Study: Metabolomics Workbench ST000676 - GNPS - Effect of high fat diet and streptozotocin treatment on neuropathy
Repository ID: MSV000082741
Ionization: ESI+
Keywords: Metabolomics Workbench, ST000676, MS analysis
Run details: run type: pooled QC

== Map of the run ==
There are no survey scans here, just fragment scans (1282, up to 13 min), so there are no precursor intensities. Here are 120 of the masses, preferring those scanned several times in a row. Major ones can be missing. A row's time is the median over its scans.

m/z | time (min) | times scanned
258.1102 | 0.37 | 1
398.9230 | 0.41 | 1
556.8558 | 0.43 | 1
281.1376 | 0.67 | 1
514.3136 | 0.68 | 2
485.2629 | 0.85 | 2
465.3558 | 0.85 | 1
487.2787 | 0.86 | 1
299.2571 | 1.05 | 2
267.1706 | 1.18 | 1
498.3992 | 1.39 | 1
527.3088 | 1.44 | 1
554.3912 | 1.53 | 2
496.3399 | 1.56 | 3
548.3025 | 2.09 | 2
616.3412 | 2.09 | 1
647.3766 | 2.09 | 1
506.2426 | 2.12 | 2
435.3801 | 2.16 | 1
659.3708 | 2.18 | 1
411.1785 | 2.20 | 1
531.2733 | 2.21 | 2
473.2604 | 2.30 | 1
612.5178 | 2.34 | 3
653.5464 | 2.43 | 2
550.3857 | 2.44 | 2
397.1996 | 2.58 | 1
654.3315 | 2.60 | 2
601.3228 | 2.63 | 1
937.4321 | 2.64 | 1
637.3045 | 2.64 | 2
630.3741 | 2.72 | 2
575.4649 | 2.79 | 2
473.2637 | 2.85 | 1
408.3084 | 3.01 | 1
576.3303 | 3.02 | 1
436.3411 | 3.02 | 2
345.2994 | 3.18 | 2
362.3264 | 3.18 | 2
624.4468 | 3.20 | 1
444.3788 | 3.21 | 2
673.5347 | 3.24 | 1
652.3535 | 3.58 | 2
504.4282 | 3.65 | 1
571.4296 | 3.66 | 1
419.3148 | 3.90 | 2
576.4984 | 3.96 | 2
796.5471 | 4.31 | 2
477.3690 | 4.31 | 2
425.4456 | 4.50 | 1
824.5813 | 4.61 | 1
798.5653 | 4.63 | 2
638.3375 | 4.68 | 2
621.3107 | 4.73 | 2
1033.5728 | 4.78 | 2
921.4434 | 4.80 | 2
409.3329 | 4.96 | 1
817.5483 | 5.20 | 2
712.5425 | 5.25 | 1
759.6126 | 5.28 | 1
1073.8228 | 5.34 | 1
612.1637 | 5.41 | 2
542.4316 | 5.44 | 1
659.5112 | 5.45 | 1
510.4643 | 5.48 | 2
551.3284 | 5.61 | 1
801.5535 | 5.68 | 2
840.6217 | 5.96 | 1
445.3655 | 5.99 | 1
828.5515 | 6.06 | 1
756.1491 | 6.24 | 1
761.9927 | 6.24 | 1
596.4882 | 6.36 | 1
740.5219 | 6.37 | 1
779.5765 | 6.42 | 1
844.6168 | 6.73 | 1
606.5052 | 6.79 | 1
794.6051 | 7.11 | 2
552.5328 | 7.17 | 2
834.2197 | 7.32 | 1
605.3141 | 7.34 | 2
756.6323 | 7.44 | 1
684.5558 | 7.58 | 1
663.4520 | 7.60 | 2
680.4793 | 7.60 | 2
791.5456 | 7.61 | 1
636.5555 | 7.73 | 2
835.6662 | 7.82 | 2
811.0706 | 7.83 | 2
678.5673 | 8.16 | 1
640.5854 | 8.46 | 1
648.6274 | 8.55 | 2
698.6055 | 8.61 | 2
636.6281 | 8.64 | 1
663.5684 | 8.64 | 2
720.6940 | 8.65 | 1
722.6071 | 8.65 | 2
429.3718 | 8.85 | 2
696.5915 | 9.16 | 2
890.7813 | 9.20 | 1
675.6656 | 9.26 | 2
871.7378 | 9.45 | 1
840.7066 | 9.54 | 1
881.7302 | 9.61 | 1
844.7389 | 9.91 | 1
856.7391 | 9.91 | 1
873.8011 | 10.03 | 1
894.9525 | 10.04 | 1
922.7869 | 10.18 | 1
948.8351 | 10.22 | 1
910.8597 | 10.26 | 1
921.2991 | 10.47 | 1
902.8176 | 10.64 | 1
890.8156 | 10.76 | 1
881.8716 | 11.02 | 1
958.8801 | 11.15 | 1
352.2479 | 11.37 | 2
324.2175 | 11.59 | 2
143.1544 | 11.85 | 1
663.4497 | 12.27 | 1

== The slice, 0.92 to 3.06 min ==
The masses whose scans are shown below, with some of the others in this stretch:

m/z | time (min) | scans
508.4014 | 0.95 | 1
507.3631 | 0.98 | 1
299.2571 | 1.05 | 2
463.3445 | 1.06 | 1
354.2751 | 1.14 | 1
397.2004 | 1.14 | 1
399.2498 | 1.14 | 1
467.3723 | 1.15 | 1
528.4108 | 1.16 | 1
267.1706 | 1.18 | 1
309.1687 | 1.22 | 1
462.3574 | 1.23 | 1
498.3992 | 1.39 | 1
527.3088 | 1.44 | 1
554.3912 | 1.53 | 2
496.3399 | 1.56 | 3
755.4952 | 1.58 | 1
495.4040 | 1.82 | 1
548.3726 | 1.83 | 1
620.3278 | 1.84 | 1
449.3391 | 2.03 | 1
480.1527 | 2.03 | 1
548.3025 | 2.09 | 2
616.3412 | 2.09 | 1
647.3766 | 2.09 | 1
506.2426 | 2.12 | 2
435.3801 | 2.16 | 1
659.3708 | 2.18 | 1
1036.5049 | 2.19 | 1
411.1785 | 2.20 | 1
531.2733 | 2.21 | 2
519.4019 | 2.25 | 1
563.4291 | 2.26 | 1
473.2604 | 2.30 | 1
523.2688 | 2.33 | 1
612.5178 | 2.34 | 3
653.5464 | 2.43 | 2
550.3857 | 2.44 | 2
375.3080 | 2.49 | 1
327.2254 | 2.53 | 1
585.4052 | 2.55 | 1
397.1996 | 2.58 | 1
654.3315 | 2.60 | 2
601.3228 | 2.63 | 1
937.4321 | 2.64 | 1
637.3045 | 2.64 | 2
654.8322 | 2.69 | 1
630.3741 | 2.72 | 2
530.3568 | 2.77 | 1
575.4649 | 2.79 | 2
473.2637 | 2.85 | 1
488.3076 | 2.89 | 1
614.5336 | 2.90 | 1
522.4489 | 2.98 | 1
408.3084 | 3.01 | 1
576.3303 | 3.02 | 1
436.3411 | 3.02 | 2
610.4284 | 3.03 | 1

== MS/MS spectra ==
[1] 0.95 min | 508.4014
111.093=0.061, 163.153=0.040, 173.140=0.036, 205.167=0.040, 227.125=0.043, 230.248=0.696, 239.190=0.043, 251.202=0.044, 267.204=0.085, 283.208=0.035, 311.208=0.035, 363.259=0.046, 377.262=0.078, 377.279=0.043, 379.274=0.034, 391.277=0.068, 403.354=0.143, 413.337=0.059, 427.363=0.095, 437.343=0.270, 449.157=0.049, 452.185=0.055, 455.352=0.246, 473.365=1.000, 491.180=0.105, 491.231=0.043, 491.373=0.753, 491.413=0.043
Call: The ion is C30H54NO5+. Confidence 0.98.
Peak assignments:
491.373 C30H51O5+ loss of NH3
473.365 C30H49O4+ loss of H2O + NH3
455.352 C30H47O3+ loss of 2 H2O + NH3
437.343 C30H45O2+
251.202 C16H27O2+
230.248 C14H32NO+

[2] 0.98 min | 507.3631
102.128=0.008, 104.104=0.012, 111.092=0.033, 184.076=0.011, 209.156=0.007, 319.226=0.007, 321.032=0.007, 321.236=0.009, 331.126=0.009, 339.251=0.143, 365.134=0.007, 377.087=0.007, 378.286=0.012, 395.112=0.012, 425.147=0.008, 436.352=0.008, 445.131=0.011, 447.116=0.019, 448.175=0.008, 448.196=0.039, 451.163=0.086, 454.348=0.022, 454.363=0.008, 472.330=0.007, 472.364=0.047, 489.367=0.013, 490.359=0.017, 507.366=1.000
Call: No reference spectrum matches. No confident formula. By mass alone: 111.092 C6H11N2+, 102.128 C6H16N+.

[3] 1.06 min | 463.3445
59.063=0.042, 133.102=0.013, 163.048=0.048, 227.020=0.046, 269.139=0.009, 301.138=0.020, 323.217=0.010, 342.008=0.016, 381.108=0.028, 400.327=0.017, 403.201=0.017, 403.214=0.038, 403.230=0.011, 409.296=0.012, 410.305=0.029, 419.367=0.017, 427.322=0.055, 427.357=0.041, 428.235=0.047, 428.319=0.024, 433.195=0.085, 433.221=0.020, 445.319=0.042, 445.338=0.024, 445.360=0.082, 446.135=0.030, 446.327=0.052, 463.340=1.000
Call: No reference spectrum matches. No confident formula. Precursor loses 2 H2O to 427.322. By mass alone: 133.102 C10H13+.

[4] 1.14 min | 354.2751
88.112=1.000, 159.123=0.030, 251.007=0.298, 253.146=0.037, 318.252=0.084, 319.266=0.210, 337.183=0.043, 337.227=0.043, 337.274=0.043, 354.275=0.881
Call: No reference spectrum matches. Candidate ion formulas, none certain: C19H36N3O3+ 0.18. By mass alone: 88.112 C5H14N+.

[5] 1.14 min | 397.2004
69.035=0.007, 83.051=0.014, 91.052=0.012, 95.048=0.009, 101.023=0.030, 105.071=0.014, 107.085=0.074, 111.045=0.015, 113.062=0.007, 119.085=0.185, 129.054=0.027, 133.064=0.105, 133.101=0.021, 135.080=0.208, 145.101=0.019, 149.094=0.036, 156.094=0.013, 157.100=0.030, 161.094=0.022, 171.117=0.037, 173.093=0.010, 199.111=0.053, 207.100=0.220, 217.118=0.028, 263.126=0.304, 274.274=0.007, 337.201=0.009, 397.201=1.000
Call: Ion formula probably C24H29O5+. Confidence 0.58.
Peak assignments:
397.201 precursor
199.111 C14H15O+
171.117 C13H15+
145.101 C11H13+
135.080 C9H11O+
133.101 C10H13+
133.064 C9H9O+
129.054 C6H9O3+
119.085 C9H11+
107.085 C8H11+
101.023 C4H5O3+
Chance of each structure for C24H30O6 [M+H-H2O]+:
Dimethyldibenzylidene sorbitol, Cc1ccc(C2OC3COC(c4ccc(C)c(C)c4)OC3C(C(O)CO)O2)cc1C (10%)
Cc1cc(C)cc(C2OC3COC(c4cc(C)cc(C)c4)OC3C(C(O)CO)O2)c1 (3%)
something else (87%)

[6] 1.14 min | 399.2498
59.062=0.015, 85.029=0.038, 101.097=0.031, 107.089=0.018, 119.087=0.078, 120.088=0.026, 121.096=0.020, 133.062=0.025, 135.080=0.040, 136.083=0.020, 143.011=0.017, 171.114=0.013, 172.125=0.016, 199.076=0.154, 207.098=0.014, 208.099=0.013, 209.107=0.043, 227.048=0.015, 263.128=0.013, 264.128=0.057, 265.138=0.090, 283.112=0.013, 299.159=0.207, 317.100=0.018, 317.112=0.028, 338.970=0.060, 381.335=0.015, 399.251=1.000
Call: The ion is C18H40O7P+. This scan alone may not settle the call.

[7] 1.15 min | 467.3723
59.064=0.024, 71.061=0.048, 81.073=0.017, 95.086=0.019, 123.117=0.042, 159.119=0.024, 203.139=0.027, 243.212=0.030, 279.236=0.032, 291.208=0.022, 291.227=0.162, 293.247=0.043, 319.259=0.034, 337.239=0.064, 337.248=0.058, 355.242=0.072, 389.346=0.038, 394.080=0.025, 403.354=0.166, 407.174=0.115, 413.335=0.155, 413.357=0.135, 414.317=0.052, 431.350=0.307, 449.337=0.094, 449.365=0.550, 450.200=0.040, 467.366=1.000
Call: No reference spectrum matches. No confident formula. Precursor loses 2 H2O to 431.350. By mass alone: 123.117 C9H15+, 71.061 C3H7N2+.

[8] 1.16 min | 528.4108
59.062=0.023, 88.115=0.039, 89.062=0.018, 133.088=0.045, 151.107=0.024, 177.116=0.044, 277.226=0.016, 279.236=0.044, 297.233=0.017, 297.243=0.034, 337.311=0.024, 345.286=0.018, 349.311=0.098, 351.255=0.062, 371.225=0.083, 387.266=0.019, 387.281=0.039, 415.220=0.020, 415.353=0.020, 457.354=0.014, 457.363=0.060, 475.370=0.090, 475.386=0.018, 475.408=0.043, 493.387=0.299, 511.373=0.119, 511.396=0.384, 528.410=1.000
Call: Ion formula probably C26H58NO9+. This scan alone may not settle the call.

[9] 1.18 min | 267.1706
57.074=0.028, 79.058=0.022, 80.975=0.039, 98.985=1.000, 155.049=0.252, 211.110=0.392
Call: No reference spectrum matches. Candidate ion formulas, none certain: C12H28O4P+ 0.20.

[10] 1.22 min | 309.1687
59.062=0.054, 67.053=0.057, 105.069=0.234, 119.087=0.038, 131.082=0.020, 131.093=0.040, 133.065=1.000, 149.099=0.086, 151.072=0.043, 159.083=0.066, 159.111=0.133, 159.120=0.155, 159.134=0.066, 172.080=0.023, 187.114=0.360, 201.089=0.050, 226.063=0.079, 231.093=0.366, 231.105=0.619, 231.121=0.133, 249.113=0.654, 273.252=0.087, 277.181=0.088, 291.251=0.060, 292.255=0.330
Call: Ion formula probably C17H25O5+. This scan alone may not settle the call.

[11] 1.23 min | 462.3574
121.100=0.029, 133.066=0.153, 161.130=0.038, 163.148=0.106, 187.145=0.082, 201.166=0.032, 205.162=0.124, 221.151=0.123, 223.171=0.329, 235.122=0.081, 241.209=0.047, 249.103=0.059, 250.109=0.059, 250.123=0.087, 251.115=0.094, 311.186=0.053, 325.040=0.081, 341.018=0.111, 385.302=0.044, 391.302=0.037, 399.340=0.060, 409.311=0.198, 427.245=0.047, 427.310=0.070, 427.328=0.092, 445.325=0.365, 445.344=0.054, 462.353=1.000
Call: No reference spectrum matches. No confident formula. By mass alone: 163.148 C12H19+.

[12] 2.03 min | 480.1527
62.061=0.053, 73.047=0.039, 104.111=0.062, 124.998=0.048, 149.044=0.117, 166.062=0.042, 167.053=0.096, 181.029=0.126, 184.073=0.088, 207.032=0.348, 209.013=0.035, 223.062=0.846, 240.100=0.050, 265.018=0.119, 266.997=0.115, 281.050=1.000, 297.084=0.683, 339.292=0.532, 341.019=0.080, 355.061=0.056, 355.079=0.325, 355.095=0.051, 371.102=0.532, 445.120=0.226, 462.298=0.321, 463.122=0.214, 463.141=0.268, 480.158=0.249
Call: Reads as siloxane background ion. Confidence 0.95.

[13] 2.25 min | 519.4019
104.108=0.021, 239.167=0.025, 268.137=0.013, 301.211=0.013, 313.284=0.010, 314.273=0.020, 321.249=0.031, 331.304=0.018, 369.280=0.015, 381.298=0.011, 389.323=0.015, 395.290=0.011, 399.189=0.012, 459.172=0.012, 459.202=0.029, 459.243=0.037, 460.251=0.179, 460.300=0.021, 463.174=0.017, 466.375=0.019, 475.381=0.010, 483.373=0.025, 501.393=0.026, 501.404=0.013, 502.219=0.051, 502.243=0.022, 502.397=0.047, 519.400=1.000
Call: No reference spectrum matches. No confident formula. Precursor loses H2O to 501.393. By mass alone: 104.108 C5H14NO+.

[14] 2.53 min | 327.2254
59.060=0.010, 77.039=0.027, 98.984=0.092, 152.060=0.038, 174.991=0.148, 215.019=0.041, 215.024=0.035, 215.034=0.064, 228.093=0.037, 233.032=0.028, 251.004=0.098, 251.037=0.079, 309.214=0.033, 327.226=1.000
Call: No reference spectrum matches. No confident formula. Precursor loses H2O to 309.214. By mass alone: 77.039 C6H5+, 59.060 C2H7N2+.

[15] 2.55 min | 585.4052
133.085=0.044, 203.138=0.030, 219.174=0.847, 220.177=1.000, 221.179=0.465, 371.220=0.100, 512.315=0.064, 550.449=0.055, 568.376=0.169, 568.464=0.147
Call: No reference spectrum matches. Candidate ion formulas, none certain: C31H58N2O6P+ 0.12.

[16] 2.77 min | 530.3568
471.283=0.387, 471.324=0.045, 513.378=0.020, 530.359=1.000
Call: Ion formula probably C26H54NNaO6P+. Confidence 0.59. Class: Glycerophospholipids.
Peak assignments:
530.359 precursor
471.324 C26H48O5P+
471.283 C23H45NaO6P+ loss of C3H9N
Chance of each structure for C26H54NO6P [M+Na]+:
CCCCCCCCCCCCCCCCCC1OCC(COP(=O)([O-])OCC[N+](C)(C)C)O1 (23%)
CCCCCCCCCCCCCCCCOCC(COP(=O)([O-])CC[N+](C)(C)C)OC(C)=O (4%)
something else (73%)

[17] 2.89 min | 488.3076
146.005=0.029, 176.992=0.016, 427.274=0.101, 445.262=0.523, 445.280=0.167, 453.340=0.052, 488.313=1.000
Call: Ion formula probably C23H48NNaO6P+. This ion alone may not settle the call.

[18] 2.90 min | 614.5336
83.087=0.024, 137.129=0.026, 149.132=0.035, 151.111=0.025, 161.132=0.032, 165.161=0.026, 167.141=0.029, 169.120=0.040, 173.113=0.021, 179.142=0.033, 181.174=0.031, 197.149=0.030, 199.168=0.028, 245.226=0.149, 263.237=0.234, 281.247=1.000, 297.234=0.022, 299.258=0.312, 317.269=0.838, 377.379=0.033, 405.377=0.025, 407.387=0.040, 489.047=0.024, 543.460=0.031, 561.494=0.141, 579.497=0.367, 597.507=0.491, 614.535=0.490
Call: Ion C36H72NO6+, likely [M+NH4]+ of C36H68O6; structure open. Confidence 0.90.
Peak assignments:
614.535 precursor
597.507 C36H69O6+ loss of NH3
579.497 C36H67O5+ loss of H2O + NH3
317.269 C18H37O4+
299.258 C18H35O3+
281.247 C18H33O2+
263.237 C18H31O+
245.226 C18H29+

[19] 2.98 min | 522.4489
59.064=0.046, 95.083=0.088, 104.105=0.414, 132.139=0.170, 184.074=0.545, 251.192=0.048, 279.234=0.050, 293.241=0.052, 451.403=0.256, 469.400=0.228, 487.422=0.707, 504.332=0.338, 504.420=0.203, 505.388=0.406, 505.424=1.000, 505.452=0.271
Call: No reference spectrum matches. No confident formula. Precursor loses NH3 to 505.424. By mass alone: 132.139 C7H18NO+.

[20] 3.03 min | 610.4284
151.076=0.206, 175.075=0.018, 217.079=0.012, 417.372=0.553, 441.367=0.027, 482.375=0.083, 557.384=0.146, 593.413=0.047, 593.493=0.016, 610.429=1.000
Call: Ion C34H60NO8+, likely [M+NH4]+ of C34H56O8; structure open. Confidence 0.99. Class: Prenol lipids.
Peak assignments:
610.429 precursor
557.384 C34H53O6+ loss of 2 H2O + NH3
482.375 C32H50O3+•
417.372 C28H49O2+
151.076 C9H11O2+
Chance of each structure for C34H56O8 [M+NH4]+:
Cc1c(OC2OC(C(=O)O)C(O)C(O)C2O)cc2c(c1C)OC(C)(CCCC(C)CCCC(C)CCCC(C)C)CC2 (in silico) (19%)
something else (81%)

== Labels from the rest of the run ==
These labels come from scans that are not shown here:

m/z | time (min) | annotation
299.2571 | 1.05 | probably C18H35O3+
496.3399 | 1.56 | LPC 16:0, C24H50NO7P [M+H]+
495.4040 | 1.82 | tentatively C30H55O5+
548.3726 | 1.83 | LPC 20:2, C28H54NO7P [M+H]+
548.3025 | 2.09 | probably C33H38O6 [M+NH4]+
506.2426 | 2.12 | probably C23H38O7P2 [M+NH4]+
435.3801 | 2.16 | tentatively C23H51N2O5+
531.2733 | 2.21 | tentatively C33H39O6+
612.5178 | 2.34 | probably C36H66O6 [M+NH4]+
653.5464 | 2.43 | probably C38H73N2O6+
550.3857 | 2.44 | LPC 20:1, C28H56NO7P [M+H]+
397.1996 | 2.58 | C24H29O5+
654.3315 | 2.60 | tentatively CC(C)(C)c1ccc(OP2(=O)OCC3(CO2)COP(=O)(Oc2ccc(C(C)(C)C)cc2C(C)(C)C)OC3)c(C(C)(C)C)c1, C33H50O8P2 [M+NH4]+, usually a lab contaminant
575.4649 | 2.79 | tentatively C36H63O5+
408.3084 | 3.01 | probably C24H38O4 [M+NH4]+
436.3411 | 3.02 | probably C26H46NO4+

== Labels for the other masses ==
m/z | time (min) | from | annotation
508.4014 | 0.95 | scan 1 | C30H54NO5+
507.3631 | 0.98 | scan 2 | unlabelled
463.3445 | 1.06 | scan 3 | unlabelled
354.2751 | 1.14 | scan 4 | unlabelled
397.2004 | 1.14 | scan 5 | tentatively C24H29O5+
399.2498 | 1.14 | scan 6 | probably C18H40O7P+
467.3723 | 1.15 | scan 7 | unlabelled
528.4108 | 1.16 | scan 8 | tentatively C26H58NO9+
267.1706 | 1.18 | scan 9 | unlabelled
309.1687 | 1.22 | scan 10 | tentatively C17H25O5+
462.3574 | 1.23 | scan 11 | unlabelled
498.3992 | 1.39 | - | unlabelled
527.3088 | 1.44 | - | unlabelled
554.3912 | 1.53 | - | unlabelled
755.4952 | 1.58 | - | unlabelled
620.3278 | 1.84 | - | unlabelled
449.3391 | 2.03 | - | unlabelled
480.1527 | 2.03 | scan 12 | probably a siloxane background ion
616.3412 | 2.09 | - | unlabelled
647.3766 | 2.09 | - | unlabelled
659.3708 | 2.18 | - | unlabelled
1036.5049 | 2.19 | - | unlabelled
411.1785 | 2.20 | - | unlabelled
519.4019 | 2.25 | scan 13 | unlabelled
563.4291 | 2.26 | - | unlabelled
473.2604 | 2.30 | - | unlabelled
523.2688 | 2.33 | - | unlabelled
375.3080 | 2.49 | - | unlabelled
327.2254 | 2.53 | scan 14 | unlabelled
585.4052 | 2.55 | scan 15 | unlabelled
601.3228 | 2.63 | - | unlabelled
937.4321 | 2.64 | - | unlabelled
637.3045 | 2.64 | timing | probably [M+H]+ of the molecule that gives 654.3315 (C33H50O8P2), usually a lab contaminant
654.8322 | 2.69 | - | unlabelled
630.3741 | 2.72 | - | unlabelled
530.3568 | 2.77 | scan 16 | tentatively C26H54NNaO6P+
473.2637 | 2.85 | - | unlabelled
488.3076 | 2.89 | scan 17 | tentatively C23H48NNaO6P+
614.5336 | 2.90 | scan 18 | probably C36H68O6 [M+NH4]+
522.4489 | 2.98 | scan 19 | unlabelled
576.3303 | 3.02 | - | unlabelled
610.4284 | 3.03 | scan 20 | probably C34H56O8 [M+NH4]+

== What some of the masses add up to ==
- At 2.60 min, 2 masses probably come from one molecule, tentatively CC(C)(C)c1ccc(OP2(=O)OCC3(CO2)COP(=O)(Oc2ccc(C(C)(C)C)cc2C(C)(C)C)OC3)c(C(C)(C)C)c1 (C33H50O8P2), usually a lab contaminant: 654.3315 [M+NH4]+ and 637.3045 [M+H]+.